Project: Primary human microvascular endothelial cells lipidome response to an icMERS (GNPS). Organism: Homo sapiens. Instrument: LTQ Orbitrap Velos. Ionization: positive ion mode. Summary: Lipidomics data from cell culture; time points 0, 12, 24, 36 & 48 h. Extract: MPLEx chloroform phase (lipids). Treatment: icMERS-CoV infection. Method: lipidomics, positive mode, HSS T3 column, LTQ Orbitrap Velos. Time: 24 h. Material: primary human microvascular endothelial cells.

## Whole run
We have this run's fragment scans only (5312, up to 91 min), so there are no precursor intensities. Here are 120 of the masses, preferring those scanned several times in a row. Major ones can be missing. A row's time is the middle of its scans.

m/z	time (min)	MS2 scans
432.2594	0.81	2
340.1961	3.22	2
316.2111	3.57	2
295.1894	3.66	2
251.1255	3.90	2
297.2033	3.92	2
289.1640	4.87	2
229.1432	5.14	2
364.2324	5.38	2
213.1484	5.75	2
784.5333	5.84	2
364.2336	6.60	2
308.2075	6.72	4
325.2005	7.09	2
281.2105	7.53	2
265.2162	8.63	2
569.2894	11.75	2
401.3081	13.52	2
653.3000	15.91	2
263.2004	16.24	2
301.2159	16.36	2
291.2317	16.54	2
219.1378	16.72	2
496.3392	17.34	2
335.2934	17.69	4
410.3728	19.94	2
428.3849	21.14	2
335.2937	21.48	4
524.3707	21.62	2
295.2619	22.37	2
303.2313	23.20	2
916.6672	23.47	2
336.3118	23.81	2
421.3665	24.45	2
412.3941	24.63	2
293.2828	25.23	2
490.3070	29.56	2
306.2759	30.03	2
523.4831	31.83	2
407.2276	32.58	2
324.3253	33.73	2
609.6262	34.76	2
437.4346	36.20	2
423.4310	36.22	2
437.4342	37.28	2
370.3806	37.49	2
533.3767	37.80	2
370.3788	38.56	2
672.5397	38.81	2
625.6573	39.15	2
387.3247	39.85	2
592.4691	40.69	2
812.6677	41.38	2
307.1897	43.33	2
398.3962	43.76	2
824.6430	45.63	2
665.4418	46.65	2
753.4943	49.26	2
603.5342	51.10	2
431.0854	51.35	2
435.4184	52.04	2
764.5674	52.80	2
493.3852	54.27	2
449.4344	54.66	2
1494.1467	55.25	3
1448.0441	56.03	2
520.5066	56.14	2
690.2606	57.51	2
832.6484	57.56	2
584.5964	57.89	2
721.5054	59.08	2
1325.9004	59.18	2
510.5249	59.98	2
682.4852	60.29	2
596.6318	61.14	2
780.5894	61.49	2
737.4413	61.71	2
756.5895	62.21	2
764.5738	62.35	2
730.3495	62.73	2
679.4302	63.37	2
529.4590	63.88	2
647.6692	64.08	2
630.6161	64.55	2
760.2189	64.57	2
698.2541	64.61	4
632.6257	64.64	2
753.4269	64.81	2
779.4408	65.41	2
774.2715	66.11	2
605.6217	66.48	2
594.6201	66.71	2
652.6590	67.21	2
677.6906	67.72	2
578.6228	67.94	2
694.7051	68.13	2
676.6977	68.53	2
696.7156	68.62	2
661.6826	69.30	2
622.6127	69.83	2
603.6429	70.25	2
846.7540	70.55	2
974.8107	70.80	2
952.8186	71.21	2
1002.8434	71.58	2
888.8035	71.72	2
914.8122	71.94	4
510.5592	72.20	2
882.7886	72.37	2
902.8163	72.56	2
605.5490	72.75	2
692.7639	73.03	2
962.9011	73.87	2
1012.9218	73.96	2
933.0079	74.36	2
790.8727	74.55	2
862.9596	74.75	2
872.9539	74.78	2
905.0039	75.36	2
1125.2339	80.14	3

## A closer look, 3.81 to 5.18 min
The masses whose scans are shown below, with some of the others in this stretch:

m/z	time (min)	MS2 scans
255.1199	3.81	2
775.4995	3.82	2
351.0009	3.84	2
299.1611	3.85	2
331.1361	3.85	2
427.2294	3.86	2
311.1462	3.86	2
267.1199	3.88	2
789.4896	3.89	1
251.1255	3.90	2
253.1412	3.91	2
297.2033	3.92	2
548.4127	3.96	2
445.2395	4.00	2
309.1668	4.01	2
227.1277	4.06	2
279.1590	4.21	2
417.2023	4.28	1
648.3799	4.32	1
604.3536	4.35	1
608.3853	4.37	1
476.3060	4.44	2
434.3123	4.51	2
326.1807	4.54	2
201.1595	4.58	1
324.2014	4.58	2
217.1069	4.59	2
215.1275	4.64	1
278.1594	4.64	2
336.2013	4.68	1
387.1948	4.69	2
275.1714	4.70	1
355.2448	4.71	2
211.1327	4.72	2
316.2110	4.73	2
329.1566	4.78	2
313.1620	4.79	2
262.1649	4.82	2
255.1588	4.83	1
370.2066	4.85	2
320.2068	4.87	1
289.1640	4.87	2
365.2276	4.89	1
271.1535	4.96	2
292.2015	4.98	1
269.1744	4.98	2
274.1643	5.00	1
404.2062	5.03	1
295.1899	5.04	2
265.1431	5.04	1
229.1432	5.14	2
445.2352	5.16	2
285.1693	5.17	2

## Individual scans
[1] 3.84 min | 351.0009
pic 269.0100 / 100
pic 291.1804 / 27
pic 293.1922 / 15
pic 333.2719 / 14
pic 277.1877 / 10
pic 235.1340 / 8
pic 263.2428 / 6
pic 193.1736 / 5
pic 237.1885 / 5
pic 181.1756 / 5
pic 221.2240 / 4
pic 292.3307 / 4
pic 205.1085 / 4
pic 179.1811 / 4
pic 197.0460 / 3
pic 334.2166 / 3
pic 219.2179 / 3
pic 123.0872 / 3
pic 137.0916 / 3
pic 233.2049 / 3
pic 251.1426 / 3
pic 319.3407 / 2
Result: Likely salt cluster ion: C8H12O8Na5+. A better scan would help confirm this. Estimated probability 0.95.

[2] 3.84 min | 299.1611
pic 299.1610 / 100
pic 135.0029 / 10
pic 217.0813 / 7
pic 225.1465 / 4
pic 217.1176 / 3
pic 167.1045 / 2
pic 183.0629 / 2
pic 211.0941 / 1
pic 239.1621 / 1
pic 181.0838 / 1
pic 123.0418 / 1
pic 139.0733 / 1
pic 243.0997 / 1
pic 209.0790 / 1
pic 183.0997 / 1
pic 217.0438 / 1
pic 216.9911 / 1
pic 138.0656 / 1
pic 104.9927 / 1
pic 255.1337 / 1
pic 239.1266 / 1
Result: Composition C17H24NaO3+; not identified further. This ion alone may not settle the call.

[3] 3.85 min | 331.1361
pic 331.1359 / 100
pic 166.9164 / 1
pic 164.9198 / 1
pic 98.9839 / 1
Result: Ion formula probably C13H24NaO8+. This ion alone may not settle the call.

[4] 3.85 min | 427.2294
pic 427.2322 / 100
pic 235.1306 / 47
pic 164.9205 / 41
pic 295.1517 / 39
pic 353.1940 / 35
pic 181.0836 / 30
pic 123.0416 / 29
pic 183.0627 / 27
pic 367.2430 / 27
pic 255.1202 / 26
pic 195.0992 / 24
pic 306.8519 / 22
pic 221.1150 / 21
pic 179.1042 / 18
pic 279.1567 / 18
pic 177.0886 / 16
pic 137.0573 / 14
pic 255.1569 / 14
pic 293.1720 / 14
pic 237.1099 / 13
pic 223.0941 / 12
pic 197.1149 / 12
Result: Ion C20H36NaO8+, likely [M+Na]+ of C20H36O8; structure open. Estimated probability 0.93.
Assigned peaks:
  123.0416 C5H8NaO2+
  137.0573 C6H10NaO2+
  177.0886 C9H14NaO2+
  179.1042 C9H16NaO2+
  181.0836 C8H14NaO3+
  183.0627 C7H12NaO4+
  195.0992 C9H16NaO3+
  197.1149 C9H18NaO3+
  221.1150 C11H18NaO3+
  223.0941 C10H16NaO4+
  235.1306 C12H20NaO3+
  237.1099 C11H18NaO4+
  255.1202 C11H20NaO5+
  255.1569 C12H24NaO4+
  279.1567 C14H24NaO4+
  293.1720 C15H26NaO4+
  295.1517 C14H24NaO5+
  427.2322 C20H36NaO8+ (precursor)

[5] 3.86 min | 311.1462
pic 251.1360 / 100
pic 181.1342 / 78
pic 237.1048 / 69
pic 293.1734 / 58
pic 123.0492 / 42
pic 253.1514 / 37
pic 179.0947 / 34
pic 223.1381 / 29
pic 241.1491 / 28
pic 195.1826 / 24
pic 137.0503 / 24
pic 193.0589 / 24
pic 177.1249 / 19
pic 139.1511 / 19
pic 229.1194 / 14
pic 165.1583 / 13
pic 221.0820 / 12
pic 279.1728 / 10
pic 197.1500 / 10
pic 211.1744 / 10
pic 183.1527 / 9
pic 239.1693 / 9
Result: Ion formula probably C14H24NaO6+. A better scan would help confirm this. Some main peaks are unassigned, so the spectrum may be mixed.

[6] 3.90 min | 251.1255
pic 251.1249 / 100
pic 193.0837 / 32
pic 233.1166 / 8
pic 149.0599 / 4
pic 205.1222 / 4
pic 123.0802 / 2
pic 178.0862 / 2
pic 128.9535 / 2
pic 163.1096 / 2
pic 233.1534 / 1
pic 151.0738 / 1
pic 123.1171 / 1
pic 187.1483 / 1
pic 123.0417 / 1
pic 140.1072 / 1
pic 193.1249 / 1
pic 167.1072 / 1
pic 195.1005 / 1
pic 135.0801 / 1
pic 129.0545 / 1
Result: Ion C12H20NaO4+, likely [M+Na]+ of C12H20O4; structure open. Estimated probability 0.83.
Assigned peaks:
  123.0802 C8H11O+
  149.0599 C9H9O2+
  163.1096 C9H16NaO+ loss of C3H4O3
  193.0837 C9H14NaO3+ loss of C3H6O
  251.1249 C12H20NaO4+ (precursor)

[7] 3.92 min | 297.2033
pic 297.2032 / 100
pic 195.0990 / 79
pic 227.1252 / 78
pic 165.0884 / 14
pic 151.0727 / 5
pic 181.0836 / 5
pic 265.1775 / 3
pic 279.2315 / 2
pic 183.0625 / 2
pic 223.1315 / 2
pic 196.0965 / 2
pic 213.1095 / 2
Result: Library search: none. Formula candidates: C15H30NaO4+, score 0.17.

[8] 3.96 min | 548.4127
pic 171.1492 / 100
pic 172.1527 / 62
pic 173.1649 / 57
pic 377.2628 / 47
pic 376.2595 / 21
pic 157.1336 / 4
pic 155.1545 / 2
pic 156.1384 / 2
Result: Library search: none. Formula: undetermined. Fragments with one fitting formula: 173.1649 C9H21N2O+, 171.1492 C9H19N2O+.

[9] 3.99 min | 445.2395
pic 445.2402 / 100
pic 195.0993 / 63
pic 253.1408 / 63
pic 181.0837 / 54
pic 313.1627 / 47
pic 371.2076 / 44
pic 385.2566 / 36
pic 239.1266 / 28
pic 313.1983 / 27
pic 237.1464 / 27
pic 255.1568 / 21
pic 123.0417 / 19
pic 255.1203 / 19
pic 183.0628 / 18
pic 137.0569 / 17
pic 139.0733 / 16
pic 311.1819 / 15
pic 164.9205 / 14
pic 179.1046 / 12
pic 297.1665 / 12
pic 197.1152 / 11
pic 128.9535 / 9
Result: Ion formula probably C20H38NaO9+. Estimated probability 0.69.
Assigned peaks:
  123.0417 C5H8NaO2+
  137.0569 C6H10NaO2+
  139.0733 C6H12NaO2+
  179.1046 C9H16NaO2+
  181.0837 C8H14NaO3+
  183.0628 C7H12NaO4+
  195.0993 C9H16NaO3+
  197.1152 C9H18NaO3+
  237.1464 C12H22NaO3+
  239.1266 C13H19O4+
  253.1408 C12H22NaO4+
  255.1203 C11H20NaO5+
  255.1568 C12H24NaO4+
  297.1665 C14H26NaO5+
  311.1819 C15H28NaO5+
  313.1627 C14H26NaO6+
  313.1983 C15H30NaO5+
  371.2076 C19H31O7+
  445.2402 C20H38NaO9+ (precursor)

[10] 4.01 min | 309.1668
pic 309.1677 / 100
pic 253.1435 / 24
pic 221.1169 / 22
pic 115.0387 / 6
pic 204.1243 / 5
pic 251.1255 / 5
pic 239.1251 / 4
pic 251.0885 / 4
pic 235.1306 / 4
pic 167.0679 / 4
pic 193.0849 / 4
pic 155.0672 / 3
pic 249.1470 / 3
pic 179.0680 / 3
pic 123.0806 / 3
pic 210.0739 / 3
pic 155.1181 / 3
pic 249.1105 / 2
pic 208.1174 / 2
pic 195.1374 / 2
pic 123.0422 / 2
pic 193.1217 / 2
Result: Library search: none. Formula candidates: C15H26NaO5+, score 0.25. Neutral losses: C2H4O2 to 249.1470. Fragments with one fitting formula: 155.1181 C8H15N2O+, 123.0806 C8H11O+, 115.0387 C5H7O3+.

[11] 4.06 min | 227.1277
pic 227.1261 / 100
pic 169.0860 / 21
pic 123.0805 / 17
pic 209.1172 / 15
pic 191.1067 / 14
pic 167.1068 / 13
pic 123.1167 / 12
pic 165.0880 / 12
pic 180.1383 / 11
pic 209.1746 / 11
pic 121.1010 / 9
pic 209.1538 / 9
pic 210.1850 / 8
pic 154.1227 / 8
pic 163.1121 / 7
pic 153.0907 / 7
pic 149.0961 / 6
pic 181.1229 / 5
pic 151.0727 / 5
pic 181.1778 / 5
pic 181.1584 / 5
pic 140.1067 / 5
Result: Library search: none. Formula: undetermined. Neutral losses: H2O to 209.1172, 2 H2O to 191.1067, C2H4O2 to 167.1068, CH2O2 + H2O to 163.1121. Fragments with one fitting formula: 163.1121 C11H15O+, 154.1227 C9H16NO+, 149.0961 C10H13O+, 123.1167 C9H15+, 123.0805 C8H11O+, 121.1010 C9H13+.

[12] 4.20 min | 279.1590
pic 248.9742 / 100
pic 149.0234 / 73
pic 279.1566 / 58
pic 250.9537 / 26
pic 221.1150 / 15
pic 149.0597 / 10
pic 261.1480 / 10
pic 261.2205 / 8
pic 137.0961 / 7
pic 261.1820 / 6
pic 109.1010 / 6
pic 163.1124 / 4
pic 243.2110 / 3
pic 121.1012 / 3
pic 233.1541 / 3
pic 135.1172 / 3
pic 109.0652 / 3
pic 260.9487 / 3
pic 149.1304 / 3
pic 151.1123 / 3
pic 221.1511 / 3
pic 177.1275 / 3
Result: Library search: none. Formula: undetermined. Neutral losses: H2O to 261.1480. Fragments with one fitting formula: 137.0961 C9H13O+, 109.1010 C8H13+.

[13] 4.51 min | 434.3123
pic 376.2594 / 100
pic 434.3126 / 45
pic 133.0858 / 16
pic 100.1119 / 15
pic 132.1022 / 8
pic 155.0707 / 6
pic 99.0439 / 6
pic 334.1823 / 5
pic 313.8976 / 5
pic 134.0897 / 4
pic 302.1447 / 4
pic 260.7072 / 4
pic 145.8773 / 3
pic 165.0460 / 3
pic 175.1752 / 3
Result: Ion formula probably C23H40N5O3+. Estimated probability 0.51.
Assigned peaks:
  99.0439 C5H7O2+
  100.1119 C6H14N+
  132.1022 C6H14NO2+
  155.0707 C8H11O3+
  376.2594 C21H34N3O3+ loss of C2H6N2
  434.3126 C23H40N5O3+ (precursor)

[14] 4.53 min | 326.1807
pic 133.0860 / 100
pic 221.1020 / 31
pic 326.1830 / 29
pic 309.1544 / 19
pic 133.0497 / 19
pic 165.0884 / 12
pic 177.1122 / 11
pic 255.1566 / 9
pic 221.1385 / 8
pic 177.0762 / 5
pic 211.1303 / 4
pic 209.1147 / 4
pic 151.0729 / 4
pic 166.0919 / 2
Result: Tentatively 1,3,6,9,12,15,18-heptaoxacycloicosan-2-one, O=C1OCCOCCOCCOCCOCCOCCO1 or a related isomer (C13H24O8, [M+NH4]+). Estimated probability 0.51.
Assigned peaks:
  133.0497 C5H9O4+
  133.0860 C6H13O3+
  177.0762 C7H13O5+
  177.1122 C8H17O4+
  221.1020 C9H17O6+
  221.1385 C10H21O5+
  309.1544 C13H25O8+ loss of NH3
  326.1830 C13H28NO8+ (precursor)
Chance of each structure for C13H24O8 [M+NH4]+:
  1,3,6,9,12,15,18-heptaoxacycloicosan-2-one, O=C1OCCOCCOCCOCCOCCOCCO1 40%
  1,4,7,10,13,16-hexaoxacyclooctadecane-2-carboxylic acid, O=C(O)C1COCCOCCOCCOCCOCCO1 5%
  not listed 55%

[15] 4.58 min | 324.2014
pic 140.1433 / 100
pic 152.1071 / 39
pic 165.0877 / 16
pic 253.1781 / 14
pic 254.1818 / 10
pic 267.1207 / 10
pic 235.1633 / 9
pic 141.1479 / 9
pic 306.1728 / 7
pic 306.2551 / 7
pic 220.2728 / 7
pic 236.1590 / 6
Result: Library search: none. Formula candidates: C14H30NO7+, score 0.10. Fragments with one fitting formula: 140.1433 C9H18N+.

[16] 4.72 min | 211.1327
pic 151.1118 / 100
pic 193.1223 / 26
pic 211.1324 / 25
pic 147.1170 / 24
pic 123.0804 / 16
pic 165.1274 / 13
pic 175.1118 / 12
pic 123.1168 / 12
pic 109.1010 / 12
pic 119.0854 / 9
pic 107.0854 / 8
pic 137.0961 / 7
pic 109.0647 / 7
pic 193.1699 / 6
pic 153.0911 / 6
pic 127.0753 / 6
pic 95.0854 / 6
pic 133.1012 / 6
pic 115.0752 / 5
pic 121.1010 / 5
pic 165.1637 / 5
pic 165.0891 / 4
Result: Ion C12H19O3+, likely [M+H]+ of C12H18O3; structure open. Estimated probability 0.85.
Assigned peaks:
  95.0854 C7H11+
  107.0854 C8H11+
  109.0647 C7H9O+
  109.1010 C8H13+
  115.0752 C6H11O2+ loss of C6H8O
  119.0854 C9H11+ loss of C3H8O3
  121.1010 C9H13+ loss of C3H6O3
  123.0804 C8H11O+ loss of C4H8O2
  123.1168 C9H15+ loss of C3H4O3
  127.0753 C7H11O2+ loss of C5H8O
  133.1012 C10H13+ loss of C2H6O3
  137.0961 C9H13O+ loss of C3H6O2
  147.1170 C11H15+ loss of CH2O2 + H2O
  151.1118 C10H15O+ loss of C2H4O2
  153.0911 C9H13O2+ loss of C3H6O
  165.1274 C11H17O+ loss of CH2O2
  175.1118 C12H15O+ loss of 2 H2O
  193.1223 C12H17O2+ loss of H2O
  211.1324 C12H19O3+ (precursor)

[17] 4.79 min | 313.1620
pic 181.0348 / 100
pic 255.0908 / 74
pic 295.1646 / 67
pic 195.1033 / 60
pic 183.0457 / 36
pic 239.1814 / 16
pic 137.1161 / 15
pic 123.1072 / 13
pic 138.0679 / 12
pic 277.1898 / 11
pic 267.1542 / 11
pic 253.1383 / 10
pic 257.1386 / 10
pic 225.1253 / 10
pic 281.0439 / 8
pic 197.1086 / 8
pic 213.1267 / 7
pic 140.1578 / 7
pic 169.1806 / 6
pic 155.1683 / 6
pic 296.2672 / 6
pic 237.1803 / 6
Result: Ion formula probably C14H26NaO6+. A better scan would help confirm this. Some main peaks are unassigned, so the spectrum may be mixed.

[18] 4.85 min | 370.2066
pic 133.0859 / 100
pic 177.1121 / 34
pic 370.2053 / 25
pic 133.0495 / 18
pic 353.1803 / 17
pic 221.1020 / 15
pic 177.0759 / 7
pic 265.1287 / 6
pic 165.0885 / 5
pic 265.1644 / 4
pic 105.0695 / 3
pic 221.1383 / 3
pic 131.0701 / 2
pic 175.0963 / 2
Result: C15H32NO9+ fits the precursor's mass; [M+NH4]+ of C15H28O9. Structure not assigned.
Assigned peaks:
  133.0495 C5H9O4+
  133.0859 C6H13O3+
  177.0759 C7H13O5+
  177.1121 C8H17O4+
  221.1020 C9H17O6+
  265.1287 C11H21O7+
  353.1803 C15H29O9+ loss of NH3
  370.2053 C15H32NO9+ (precursor)

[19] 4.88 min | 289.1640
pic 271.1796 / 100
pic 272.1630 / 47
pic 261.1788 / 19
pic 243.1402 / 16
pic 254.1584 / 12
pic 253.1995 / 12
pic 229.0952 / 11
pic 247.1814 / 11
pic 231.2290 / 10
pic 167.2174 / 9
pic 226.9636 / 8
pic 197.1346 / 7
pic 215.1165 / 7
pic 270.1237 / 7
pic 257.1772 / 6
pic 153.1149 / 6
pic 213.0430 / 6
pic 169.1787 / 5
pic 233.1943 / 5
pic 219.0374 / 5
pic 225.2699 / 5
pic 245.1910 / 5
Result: Ion formula probably C14H25O6+. This ion alone may not settle the call. Some main peaks are unassigned, so the spectrum may be mixed.

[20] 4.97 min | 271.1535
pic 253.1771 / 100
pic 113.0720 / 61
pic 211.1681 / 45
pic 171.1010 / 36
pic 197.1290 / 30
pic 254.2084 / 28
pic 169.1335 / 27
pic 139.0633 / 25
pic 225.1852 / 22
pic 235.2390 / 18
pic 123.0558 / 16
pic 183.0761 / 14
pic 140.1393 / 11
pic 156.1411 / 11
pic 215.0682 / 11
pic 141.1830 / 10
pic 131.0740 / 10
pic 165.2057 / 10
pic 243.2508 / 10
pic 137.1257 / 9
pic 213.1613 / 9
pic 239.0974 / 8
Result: Composition C14H23O5+; not identified further. A better scan would help confirm this. Some main peaks are unassigned, so the spectrum may be mixed.

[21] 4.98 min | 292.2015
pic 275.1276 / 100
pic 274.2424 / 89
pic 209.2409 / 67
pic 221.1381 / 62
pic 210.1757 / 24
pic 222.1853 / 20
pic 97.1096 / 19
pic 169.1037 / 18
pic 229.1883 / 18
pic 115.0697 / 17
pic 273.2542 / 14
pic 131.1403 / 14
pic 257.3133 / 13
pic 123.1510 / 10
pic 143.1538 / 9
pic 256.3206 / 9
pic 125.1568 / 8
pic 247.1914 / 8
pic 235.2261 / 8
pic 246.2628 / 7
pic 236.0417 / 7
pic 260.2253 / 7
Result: Ion formula probably C16H26N3O2+. A better scan would help confirm this. Some main peaks are unassigned, so the spectrum may be mixed.

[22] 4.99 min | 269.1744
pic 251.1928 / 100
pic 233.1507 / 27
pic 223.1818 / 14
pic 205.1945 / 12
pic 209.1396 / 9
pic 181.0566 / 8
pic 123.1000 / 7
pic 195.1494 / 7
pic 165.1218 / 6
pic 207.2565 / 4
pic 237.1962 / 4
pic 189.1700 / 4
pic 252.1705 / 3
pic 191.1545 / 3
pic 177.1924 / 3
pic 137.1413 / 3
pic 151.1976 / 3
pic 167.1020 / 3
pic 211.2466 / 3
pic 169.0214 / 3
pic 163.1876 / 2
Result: Composition C15H25O4+; not identified further. A better scan would help confirm this. Some main peaks are unassigned, so the spectrum may be mixed.

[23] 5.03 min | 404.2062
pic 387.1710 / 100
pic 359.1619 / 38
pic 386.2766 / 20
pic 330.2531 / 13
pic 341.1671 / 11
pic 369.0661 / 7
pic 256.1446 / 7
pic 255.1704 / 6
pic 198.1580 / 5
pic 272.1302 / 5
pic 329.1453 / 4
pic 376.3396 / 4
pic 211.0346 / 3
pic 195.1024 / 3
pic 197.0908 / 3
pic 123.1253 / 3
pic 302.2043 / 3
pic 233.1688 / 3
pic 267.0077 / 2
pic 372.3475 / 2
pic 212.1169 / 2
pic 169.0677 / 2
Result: Ion formula probably C22H30NO6+. A better scan would help confirm this.

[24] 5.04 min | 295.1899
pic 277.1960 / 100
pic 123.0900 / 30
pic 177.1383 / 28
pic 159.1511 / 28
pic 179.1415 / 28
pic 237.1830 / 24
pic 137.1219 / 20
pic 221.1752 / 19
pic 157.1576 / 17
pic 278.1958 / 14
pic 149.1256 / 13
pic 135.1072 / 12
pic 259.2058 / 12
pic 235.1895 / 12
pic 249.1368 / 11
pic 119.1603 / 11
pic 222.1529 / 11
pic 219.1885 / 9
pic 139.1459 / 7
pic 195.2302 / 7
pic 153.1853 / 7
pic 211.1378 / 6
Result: Composition C17H27O4+; not identified further. A better scan would help confirm this. Some main peaks are unassigned, so the spectrum may be mixed.

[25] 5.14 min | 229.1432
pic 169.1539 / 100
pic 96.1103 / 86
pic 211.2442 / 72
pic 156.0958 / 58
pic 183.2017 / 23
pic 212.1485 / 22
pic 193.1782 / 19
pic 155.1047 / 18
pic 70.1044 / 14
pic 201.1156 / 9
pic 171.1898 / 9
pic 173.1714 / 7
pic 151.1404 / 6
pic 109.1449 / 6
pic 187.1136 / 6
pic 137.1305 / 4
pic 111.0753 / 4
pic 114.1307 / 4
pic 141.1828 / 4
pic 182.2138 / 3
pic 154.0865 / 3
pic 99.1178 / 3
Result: Ion formula probably C12H21O4+. This ion alone may not settle the call. Some main peaks are unassigned, so the spectrum may be mixed.

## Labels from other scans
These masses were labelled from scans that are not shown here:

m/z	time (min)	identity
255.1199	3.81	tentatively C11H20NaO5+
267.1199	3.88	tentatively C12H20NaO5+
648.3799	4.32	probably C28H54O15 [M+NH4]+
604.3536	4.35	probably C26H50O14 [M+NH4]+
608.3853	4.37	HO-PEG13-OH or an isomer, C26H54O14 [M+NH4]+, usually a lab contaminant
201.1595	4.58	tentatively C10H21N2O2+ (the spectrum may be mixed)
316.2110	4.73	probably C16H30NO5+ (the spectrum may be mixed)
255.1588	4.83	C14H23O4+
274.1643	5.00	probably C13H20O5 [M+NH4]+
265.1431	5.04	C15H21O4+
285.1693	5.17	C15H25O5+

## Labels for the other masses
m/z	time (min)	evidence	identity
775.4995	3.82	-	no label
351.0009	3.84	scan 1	probably a salt cluster ion
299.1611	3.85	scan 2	probably C17H24NaO3+
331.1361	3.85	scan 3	tentatively C13H24NaO8+
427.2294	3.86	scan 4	probably C20H36O8 [M+Na]+
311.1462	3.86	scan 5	tentatively C14H24NaO6+ (the spectrum may be mixed)
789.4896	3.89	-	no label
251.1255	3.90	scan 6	probably C12H20O4 [M+Na]+
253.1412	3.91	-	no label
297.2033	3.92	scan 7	no label
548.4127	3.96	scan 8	no label
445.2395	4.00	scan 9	tentatively C20H38NaO9+
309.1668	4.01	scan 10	no label
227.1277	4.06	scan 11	no label
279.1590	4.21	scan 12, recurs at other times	no label (perhaps background, or a peak's tail)
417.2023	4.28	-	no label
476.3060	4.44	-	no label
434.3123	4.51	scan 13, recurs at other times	tentatively C23H40N5O3+ (perhaps background, or a peak's tail)
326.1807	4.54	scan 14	tentatively 1,3,6,9,12,15,18-heptaoxacycloicosan-2-one or an isomer, C13H24O8 [M+NH4]+, usually a lab contaminant
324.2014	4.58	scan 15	no label
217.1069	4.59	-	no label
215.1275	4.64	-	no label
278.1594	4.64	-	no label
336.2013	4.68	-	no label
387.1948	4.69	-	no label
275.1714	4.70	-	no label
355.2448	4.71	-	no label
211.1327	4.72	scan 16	probably C12H18O3 [M+H]+
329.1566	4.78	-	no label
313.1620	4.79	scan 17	tentatively C14H26NaO6+ (the spectrum may be mixed)
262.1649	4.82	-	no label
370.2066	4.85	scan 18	probably C15H28O9 [M+NH4]+
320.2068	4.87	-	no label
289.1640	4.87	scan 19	tentatively C14H25O6+ (the spectrum may be mixed)
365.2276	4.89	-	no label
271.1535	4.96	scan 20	probably C14H23O5+ (the spectrum may be mixed)
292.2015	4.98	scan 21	tentatively C16H26N3O2+ (the spectrum may be mixed)
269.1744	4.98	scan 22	probably C15H25O4+ (the spectrum may be mixed)
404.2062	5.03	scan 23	tentatively C22H30NO6+
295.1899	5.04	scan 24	probably C17H27O4+ (the spectrum may be mixed)
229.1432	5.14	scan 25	tentatively C12H21O4+ (the spectrum may be mixed)
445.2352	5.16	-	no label